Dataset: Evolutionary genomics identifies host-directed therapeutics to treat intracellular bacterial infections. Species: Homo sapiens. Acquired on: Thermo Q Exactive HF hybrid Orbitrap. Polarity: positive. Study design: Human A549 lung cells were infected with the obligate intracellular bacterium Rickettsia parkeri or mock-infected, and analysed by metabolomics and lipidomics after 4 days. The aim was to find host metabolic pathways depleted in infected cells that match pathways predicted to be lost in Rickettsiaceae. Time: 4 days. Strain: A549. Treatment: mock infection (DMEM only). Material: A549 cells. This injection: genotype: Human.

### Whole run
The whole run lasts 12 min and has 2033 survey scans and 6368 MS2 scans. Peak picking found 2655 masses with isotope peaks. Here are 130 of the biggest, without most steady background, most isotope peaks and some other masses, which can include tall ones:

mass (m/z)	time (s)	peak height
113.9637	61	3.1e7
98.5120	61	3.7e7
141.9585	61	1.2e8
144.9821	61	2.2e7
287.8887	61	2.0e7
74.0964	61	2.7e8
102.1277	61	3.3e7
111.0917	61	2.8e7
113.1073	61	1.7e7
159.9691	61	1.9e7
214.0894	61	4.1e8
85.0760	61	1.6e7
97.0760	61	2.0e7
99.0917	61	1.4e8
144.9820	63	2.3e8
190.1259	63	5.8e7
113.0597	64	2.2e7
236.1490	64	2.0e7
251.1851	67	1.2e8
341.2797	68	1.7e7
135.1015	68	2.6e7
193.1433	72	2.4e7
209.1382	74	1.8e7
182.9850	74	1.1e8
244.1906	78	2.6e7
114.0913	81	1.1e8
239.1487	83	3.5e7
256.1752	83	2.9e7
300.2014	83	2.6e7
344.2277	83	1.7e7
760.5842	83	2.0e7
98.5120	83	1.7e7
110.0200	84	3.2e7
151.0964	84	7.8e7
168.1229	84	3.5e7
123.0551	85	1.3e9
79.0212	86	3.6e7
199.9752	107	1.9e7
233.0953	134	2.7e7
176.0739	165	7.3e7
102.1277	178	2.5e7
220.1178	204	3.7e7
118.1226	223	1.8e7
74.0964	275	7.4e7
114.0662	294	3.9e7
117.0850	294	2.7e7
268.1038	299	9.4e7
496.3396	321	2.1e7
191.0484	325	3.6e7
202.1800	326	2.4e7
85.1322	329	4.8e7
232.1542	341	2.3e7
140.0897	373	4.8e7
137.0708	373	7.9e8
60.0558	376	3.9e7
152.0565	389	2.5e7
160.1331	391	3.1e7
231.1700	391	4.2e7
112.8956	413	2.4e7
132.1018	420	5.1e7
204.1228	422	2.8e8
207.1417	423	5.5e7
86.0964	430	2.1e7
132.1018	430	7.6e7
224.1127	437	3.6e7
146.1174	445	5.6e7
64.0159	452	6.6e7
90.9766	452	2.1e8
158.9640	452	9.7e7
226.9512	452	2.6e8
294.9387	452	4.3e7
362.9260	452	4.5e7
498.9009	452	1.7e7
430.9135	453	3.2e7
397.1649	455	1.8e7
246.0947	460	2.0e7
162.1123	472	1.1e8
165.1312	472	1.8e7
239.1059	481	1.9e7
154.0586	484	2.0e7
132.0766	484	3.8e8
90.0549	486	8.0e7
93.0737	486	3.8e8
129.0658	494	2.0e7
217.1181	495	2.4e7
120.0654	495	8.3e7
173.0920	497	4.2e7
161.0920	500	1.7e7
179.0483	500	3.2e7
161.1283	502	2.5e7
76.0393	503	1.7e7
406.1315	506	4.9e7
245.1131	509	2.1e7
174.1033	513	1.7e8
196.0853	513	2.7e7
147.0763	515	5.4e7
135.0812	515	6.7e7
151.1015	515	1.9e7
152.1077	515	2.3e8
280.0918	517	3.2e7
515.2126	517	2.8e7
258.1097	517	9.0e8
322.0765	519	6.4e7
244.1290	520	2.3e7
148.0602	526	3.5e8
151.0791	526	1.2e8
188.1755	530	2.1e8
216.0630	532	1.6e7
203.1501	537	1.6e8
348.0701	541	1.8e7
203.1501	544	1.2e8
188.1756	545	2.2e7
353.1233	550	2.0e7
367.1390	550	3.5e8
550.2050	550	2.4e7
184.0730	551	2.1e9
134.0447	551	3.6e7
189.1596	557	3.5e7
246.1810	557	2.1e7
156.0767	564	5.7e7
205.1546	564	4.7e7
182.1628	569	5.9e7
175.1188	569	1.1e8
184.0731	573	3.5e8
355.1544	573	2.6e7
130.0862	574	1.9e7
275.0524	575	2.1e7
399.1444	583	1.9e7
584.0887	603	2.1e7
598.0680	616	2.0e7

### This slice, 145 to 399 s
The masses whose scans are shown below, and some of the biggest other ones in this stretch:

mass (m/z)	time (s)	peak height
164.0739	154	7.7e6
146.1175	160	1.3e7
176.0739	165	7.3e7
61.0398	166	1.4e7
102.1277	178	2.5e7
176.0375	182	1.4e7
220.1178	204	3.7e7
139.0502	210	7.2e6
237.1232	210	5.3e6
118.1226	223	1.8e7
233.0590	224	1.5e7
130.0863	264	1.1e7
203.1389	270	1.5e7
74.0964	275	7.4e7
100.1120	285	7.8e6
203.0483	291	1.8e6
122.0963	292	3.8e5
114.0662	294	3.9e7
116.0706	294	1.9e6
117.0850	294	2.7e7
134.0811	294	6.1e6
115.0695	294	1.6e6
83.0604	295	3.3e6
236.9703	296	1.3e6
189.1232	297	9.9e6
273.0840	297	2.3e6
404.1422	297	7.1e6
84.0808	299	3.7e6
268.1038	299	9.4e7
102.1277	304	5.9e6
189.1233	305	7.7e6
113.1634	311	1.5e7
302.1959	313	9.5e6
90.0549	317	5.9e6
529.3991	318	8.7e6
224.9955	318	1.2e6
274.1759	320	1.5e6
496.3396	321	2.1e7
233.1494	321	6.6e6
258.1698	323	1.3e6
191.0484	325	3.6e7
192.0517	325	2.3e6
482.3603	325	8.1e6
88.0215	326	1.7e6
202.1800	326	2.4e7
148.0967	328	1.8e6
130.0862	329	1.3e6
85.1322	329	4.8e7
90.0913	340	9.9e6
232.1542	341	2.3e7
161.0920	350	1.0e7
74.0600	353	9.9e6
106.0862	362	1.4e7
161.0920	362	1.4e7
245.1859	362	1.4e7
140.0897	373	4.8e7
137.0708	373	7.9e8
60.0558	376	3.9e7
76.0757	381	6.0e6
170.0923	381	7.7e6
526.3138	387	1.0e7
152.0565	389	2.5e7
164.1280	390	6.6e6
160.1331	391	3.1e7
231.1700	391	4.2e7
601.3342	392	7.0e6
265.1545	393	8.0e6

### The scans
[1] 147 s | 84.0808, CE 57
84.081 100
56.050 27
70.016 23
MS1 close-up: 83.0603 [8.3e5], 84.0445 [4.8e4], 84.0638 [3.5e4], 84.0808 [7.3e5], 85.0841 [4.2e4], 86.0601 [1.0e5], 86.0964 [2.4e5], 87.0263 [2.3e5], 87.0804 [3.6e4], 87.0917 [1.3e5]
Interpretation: Likely formula C5H9N ([M+H]+, ion C5H10N+). This scan alone may not settle the call.
Possible structures for C5H9N [M+H]+ (probability):
- Pentanenitrile, CCCCC#N, p=24%
- 1,2,3,6-Tetrahydropyridine, C1=CCNCC1, p=5%
- something else, p=71%
Peak formulas, by exact mass:
- 56.050: C3H6N+
- 84.081: precursor

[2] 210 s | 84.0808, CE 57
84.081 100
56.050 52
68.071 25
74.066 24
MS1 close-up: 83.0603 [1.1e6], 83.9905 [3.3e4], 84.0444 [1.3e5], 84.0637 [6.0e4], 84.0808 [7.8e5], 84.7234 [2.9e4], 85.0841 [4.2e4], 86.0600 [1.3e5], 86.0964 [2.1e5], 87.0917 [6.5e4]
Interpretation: Likely formula C5H9N ([M+H]+, ion C5H10N+).
Possible structures for C5H9N [M+H]+ (probability):
- Pentanenitrile, CCCCC#N, p=16%
- 2-Methylbutyronitrile, CCC(C)C#N, p=3%
- something else, p=81%
Peak formulas, by exact mass:
- 56.050: C3H6N+
- 84.081: precursor

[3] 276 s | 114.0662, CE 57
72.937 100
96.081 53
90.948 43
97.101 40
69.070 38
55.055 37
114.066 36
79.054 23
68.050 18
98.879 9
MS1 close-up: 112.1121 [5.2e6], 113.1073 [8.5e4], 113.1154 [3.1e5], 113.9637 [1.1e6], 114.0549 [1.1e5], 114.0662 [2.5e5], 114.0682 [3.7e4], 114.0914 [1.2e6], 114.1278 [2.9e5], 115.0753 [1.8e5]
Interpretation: Ion formula probably C4H8N3O+. The spectrum may be mixed.

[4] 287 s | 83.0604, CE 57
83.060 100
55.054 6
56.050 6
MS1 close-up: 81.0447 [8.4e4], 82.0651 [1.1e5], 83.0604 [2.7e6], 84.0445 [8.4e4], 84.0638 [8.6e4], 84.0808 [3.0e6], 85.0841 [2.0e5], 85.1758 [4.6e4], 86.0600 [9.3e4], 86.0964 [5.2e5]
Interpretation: Likely formula C4H6N2 ([M+H]+, ion C4H7N2+).

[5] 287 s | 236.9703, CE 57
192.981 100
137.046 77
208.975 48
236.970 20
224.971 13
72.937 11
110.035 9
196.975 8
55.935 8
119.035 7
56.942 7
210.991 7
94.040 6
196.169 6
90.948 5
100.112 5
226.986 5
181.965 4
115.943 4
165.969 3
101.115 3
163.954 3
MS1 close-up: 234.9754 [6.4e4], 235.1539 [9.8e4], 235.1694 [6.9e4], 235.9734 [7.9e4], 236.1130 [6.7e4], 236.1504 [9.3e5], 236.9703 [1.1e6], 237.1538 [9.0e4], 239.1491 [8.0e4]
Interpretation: Reads as inorganic or metal-containing ion.

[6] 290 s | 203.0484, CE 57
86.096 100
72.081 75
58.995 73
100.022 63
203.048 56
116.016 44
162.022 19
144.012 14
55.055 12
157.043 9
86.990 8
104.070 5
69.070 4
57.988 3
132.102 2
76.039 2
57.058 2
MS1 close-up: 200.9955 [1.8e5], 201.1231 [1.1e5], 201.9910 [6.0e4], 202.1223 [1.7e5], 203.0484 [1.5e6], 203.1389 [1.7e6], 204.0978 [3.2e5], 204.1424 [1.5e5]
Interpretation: Composition C7H11N2O3S+; not identified further. Class: Carboxylic acids and derivatives. The spectrum may be mixed.
Possible structures for C7H10N2O3S [M+H]+ (probability):
- CC1=NC(C(=O)NCC(=O)O)CS1 (in silico), p=18%
- something else, p=82%
Peak formulas, by exact mass:
- 55.055: C4H7+
- 58.995: C2H3S+
- 72.081: C4H10N+
- 86.990: C3H3OS+
- 100.022: C4H6NS+
- 104.070: C4H10NO2+
- 116.016: C4H6NOS+
- 144.012: C5H6NO2S+
- 157.043: C6H9N2OS+
- 162.022: C5H8NO3S+
- 203.048: precursor

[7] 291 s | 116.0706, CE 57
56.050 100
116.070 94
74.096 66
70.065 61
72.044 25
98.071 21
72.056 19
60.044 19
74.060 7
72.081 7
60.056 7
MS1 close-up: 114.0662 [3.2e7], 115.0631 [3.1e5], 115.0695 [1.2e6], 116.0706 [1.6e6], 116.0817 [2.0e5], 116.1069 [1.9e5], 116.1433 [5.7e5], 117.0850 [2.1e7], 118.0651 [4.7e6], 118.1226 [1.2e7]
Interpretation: [M+H]+ of C5H9NO2; best candidate, uncertain: Proline, O=C(O)C1CCCN1.
Possible structures for C5H9NO2 [M+H]+ (probability):
- Proline, O=C(O)C1CCCN1, p=60%
- something else, p=40%
Peak formulas, by exact mass:
- 56.050: C3H6N+
- 60.044: C2H6NO+
- 70.065: C4H8N+
- 72.044: C3H6NO+
- 72.081: C4H10N+
- 74.060: C3H8NO+
- 116.070: precursor

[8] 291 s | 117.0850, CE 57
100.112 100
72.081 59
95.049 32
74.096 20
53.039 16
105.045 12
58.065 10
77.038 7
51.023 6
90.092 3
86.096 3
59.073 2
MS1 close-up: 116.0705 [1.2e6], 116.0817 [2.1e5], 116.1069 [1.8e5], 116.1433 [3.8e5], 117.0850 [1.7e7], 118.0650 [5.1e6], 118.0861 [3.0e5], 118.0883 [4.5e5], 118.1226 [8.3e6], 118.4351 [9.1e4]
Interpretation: No annotation.

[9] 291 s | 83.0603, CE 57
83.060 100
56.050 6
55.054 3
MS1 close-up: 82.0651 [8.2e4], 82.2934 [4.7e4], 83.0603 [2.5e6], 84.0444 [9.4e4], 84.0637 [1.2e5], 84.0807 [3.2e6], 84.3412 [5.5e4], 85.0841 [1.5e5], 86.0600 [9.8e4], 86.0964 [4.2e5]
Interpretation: Likely formula C4H6N2 ([M+H]+, ion C4H7N2+).
Possible structures for C4H6N2 [M+H]+ (probability):
- Fomepizole, Cc1cn[nH]c1, p=35%
- 4-methylimidazole, Cc1cnc[nH]1, p=5%
- N-methylpyrazole, Cn1cccn1, p=4%
- 5-methyl-1H-pyrazole, Cc1ccn[nH]1, p=3%
- 1-Methylimidazole, Cn1ccnc1, p=3%
- something else, p=50%
Peak formulas, by exact mass:
- 56.050: C3H6N+
- 83.060: precursor

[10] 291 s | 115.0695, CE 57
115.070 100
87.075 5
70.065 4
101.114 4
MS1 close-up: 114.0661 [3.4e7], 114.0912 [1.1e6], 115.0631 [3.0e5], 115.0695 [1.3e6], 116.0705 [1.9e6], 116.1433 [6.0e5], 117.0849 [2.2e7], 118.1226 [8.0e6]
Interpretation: Composition C4H8N3O+; not identified further. What was isolated is the M+1 isotope of that ion.

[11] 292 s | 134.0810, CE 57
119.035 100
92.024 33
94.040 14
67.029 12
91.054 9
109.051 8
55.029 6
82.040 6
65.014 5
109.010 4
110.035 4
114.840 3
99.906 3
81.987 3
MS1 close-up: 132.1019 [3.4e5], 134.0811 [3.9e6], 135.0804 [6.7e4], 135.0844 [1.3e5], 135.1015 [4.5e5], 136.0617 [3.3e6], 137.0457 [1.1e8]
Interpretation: Composition C5H12NO3+; not identified further. This scan alone may not settle the call. Much of the strong signal is not assigned to this ion.

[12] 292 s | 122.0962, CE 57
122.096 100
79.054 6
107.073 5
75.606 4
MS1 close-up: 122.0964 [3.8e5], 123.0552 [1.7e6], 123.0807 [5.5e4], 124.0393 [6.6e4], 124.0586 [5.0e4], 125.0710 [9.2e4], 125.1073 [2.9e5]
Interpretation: Likely formula C8H11N ([M+H]+, ion C8H12N+). This scan alone may not settle the call.
Possible structures for C8H11N [M+H]+ (probability):
- 2,5-Xylidine, Cc1ccc(C)c(N)c1, p=28%
- 3,5-Xylidine, Cc1cc(C)cc(N)c1, p=11%
- 2,6-Xylidine, Cc1cccc(C)c1N, p=9%
- 2,4,6-Trimethylpyridine, Cc1cc(C)nc(C)c1, p=8%
- something else, p=44%
Peak formulas, by exact mass:
- 79.054: C6H7+
- 107.073: C7H9N+•
- 122.096: precursor

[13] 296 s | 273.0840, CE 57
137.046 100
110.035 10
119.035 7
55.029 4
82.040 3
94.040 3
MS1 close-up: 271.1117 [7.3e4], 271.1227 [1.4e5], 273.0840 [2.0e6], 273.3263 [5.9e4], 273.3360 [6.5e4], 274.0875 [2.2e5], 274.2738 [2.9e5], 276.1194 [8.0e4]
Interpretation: Ion formula probably C10H9N8O2+.
Peak formulas, by exact mass:
- 110.035: C4H4N3O+
- 119.035: C5H3N4+
- 137.046: C5H5N4O+

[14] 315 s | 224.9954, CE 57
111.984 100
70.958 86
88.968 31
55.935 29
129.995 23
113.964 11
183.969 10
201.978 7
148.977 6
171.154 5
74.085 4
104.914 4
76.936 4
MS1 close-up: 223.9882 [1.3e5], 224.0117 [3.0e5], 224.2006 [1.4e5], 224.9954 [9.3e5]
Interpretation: Reads as inorganic or metal-containing ion.

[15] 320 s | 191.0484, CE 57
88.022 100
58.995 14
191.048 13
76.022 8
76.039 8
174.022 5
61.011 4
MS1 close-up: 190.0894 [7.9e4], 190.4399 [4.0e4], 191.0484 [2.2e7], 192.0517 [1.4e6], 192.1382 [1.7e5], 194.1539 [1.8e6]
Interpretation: Likely formula C6H10N2O3S ([M+H]+, ion C6H11N2O3S+).
Possible structures for C6H10N2O3S [M+H]+ (probability):
- 2-[[(4R)-1,3-thiazolidine-4-carbonyl]amino]acetic acid, O=C(O)CNC(=O)C1CSCN1 (in silico), p=19%
- something else, p=81%
Peak formulas, by exact mass:
- 58.995: C2H3S+
- 76.022: C2H6NS+
- 76.039: C2H6NO2+
- 88.022: C3H6NS+
- 174.022: C6H8NO3S+
- 191.048: precursor

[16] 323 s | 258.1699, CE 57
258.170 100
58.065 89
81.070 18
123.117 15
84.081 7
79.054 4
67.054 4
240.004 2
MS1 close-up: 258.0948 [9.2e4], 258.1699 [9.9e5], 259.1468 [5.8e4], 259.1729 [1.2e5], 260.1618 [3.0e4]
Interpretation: Composition C13H24NO4+; not identified further.
Peak formulas, by exact mass:
- 58.065: C3H8N+
- 67.054: C5H7+
- 79.054: C6H7+
- 81.070: C6H9+
- 84.081: C5H10N+
- 123.117: C9H15+
- 258.170: precursor

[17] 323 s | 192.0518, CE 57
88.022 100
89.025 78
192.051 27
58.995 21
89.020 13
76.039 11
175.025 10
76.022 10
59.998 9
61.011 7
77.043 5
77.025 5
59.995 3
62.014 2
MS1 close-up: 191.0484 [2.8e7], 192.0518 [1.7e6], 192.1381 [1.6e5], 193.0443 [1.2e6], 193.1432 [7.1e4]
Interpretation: Likely formula C6H10N2O3S ([M+H]+, ion C6H11N2O3S+). Class: Carboxylic acids and derivatives. What was isolated is the M+1 isotope of that ion.

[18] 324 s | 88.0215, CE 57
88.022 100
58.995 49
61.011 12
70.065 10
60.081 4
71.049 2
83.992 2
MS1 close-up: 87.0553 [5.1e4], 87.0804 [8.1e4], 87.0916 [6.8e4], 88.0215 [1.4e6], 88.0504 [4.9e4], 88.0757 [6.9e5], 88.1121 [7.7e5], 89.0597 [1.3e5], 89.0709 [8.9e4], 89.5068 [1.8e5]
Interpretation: Comes out with scan 15, which has this ion among its fragments, so it may be a piece formed before the scan. Without that clue: Composition C3H6NS+; not identified further. Possibly formed in the source.
Peak formulas, by exact mass:
- 58.995: C2H3S+
- 61.011: C2H5S+
- 88.022: precursor

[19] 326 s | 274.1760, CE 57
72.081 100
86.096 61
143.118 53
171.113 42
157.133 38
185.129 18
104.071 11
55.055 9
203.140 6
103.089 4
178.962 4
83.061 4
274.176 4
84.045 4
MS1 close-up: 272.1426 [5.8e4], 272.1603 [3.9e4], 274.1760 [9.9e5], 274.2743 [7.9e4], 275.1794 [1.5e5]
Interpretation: Likely formula C12H23N3O4 ([M+H]+, ion C12H24N3O4+).
Peak formulas, by exact mass:
- 55.055: C4H7+
- 72.081: C4H10N+
- 86.096: C5H12N+
- 104.071: C4H10NO2+
- 143.118: C7H15N2O+
- 157.133: C8H17N2O+
- 171.113: C8H15N2O2+
- 185.129: C9H17N2O2+
- 274.176: precursor

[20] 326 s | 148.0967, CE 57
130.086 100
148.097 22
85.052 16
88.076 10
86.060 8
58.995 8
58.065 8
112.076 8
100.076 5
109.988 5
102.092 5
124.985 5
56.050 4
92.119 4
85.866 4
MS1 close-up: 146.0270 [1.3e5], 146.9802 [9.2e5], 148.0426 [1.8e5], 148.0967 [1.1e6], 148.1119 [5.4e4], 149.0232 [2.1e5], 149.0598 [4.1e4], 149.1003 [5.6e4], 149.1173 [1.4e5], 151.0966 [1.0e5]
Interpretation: Composition C6H14NO3+; not identified further.
Peak formulas, by exact mass:
- 56.050: C3H6N+
- 58.065: C3H8N+
- 86.060: C4H8NO+
- 88.076: C4H10NO+
- 100.076: C5H10NO+
- 102.092: C5H12NO+
- 112.076: C6H10NO+
- 130.086: C6H12NO2+
- 148.097: precursor

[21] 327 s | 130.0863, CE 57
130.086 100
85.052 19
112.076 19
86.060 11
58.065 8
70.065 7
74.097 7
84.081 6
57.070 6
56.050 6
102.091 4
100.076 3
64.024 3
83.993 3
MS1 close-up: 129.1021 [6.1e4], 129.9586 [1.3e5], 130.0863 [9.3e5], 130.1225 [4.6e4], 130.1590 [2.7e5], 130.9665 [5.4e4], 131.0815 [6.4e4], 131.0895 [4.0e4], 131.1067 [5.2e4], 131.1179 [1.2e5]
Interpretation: Composition C6H12NO2+; not identified further.
Peak formulas, by exact mass:
- 56.050: C3H6N+
- 57.070: C4H9+
- 58.065: C3H8N+
- 70.065: C4H8N+
- 74.097: C4H12N+
- 84.081: C5H10N+
- 86.060: C4H8NO+
- 100.076: C5H10NO+
- 102.091: C5H12NO+
- 112.076: C6H10NO+
- 130.086: precursor

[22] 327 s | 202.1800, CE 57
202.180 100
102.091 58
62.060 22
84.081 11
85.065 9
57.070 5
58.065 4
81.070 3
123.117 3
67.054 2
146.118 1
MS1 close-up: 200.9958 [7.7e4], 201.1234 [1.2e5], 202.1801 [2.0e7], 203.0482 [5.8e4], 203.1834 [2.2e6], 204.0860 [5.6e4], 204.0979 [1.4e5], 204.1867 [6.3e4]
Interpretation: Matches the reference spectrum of 4-Hydroxy-1-(2-hydroxyethyl)-2,2,6,6-tetramethylpiperidine. Formula C11H23NO2, ion [M+H]+, structure CC1(C)CC(O)CC(C)(C)N1CCO.
Peak formulas, by exact mass:
- 57.070: C4H9+
- 58.065: C3H8N+
- 62.060: C2H8NO+
- 67.054: C5H7+
- 81.070: C6H9+
- 84.081: C5H10N+ tetrahydropyridinium (piperidine type)
- 85.065: C5H9O+
- 102.091: C5H12NO+
- 123.117: C9H15+
- 146.118: C7H16NO2+
- 202.180: precursor

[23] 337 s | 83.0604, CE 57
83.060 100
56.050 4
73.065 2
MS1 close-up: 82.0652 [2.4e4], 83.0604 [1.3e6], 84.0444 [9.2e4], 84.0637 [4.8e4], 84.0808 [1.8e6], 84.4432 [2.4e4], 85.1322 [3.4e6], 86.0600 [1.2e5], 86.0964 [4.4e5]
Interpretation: Composition C4H7N2+; not identified further.
Possible structures for C4H6N2 [M+H]+ (probability):
- Fomepizole, Cc1cn[nH]c1, p=21%
- 1-Methylimidazole, Cn1ccnc1, p=5%
- something else, p=74%
Peak formulas, by exact mass:
- 56.050: C3H6N+
- 83.060: precursor

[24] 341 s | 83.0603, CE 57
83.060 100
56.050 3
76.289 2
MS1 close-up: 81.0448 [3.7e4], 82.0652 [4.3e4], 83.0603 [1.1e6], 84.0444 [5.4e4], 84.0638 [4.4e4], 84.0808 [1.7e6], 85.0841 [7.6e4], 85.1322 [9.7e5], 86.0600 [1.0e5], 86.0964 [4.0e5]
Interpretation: Composition C4H7N2+; not identified further. This scan alone may not settle the call.
Possible structures for C4H6N2 [M+H]+ (probability):
- Fomepizole, Cc1cn[nH]c1, p=19%
- 1-Methylimidazole, Cn1ccnc1, p=5%
- something else, p=76%
Peak formulas, by exact mass:
- 56.050: C3H6N+
- 83.060: precursor

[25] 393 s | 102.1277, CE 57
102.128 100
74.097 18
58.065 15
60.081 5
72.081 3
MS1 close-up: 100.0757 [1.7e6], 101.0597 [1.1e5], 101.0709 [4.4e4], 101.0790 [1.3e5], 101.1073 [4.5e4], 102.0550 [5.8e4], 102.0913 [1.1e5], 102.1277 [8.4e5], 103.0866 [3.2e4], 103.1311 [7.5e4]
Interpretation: [M+H]+ of C6H15N, probably Triethylamine, CCN(CC)CC.
Possible structures for C6H15N [M+H]+ (probability):
- Triethylamine, CCN(CC)CC, p=76%
- something else, p=24%
Peak formulas, by exact mass:
- 58.065: C3H8N+
- 60.081: C3H10N+
- 72.081: C4H10N+
- 74.097: C4H12N+
- 102.128: precursor

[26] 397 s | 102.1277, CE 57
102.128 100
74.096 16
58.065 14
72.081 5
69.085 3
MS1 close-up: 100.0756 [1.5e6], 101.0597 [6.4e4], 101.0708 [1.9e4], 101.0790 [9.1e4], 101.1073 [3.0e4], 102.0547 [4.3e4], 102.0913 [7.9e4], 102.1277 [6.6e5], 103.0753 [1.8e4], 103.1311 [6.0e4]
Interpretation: [M+H]+ of C6H15N, probably Triethylamine, CCN(CC)CC. Class: Organonitrogen compounds.
Possible structures for C6H15N [M+H]+ (probability):
- Triethylamine, CCN(CC)CC, p=77%
- something else, p=23%
Peak formulas, by exact mass:
- 58.065: C3H8N+
- 72.081: C4H10N+
- 74.096: C4H12N+
- 102.128: precursor

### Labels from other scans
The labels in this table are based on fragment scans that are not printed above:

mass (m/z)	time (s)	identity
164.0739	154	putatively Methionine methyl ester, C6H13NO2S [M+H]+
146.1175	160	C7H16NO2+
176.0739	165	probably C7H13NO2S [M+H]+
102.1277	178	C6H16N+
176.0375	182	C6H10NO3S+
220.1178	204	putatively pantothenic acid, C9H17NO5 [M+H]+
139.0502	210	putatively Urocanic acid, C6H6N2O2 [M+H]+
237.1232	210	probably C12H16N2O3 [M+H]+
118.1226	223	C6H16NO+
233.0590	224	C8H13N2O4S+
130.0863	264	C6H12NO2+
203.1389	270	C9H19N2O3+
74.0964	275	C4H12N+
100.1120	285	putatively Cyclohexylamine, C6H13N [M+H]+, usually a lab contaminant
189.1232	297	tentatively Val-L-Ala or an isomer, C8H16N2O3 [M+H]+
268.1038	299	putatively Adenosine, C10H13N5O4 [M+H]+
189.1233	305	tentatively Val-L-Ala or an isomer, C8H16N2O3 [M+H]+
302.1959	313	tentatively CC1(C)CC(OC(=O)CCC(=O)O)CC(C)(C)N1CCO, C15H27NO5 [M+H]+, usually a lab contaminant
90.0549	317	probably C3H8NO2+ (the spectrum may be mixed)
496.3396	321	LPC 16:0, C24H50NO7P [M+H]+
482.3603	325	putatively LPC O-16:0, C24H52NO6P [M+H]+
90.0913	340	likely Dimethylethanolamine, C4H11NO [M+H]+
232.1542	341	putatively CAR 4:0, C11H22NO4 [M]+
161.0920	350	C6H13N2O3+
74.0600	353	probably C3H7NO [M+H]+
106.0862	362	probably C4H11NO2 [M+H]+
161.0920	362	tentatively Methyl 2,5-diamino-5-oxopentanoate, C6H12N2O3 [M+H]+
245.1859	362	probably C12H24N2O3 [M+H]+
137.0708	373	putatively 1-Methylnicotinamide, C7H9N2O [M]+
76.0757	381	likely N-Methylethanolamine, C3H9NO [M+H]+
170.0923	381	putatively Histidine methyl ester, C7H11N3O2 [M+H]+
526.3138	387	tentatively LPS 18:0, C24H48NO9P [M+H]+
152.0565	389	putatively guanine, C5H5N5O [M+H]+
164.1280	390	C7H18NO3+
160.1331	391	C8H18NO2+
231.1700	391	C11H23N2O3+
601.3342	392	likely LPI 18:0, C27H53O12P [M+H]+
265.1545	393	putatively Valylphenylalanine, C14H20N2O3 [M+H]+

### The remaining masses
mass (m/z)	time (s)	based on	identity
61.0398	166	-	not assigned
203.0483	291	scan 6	C7H11N2O3S+ (the spectrum may be mixed)
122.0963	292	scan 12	probably C8H11N [M+H]+
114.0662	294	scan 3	tentatively C4H8N3O+ (the spectrum may be mixed)
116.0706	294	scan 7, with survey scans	probably an isotope peak of 114.0662, and not the ion that its scan alone suggests
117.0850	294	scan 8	not assigned
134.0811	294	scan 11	probably C5H12NO3+ (the spectrum may be mixed)
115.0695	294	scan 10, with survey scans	probably an isotope peak of 114.0662
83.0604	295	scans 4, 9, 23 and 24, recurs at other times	probably C4H6N2 [M+H]+ (perhaps background, or a peak's tail)
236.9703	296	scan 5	probably an inorganic or metal-containing ion
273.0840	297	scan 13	tentatively C10H9N8O2+
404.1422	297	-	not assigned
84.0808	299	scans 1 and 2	probably C5H9N [M+H]+
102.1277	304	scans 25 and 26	likely Triethylamine, C6H15N [M+H]+, usually a lab contaminant
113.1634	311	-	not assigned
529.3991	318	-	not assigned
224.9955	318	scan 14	probably an inorganic or metal-containing ion
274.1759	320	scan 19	probably C12H23N3O4 [M+H]+
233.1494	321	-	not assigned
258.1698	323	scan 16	C13H24NO4+
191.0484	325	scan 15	probably C6H10N2O3S [M+H]+
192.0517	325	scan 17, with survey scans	probably an isotope peak of 191.0484
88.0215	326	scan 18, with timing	C3H6NS+, probably an in-source fragment of the molecule that gives 191.0484 (C6H10N2O3S)
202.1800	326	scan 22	putatively 4-Hydroxy-1-(2-hydroxyethyl)-2,2,6,6-tetramethylpiperidine, C11H23NO2 [M+H]+, usually a lab contaminant
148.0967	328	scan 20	C6H14NO3+
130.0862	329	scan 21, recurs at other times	C6H12NO2+ (perhaps background, or a peak's tail)
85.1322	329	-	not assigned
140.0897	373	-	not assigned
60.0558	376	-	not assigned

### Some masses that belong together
- At 325 s, 2 masses probably come from one molecule, C6H10N2O3S: 191.0484 [M+H]+ and 88.0215 fragment.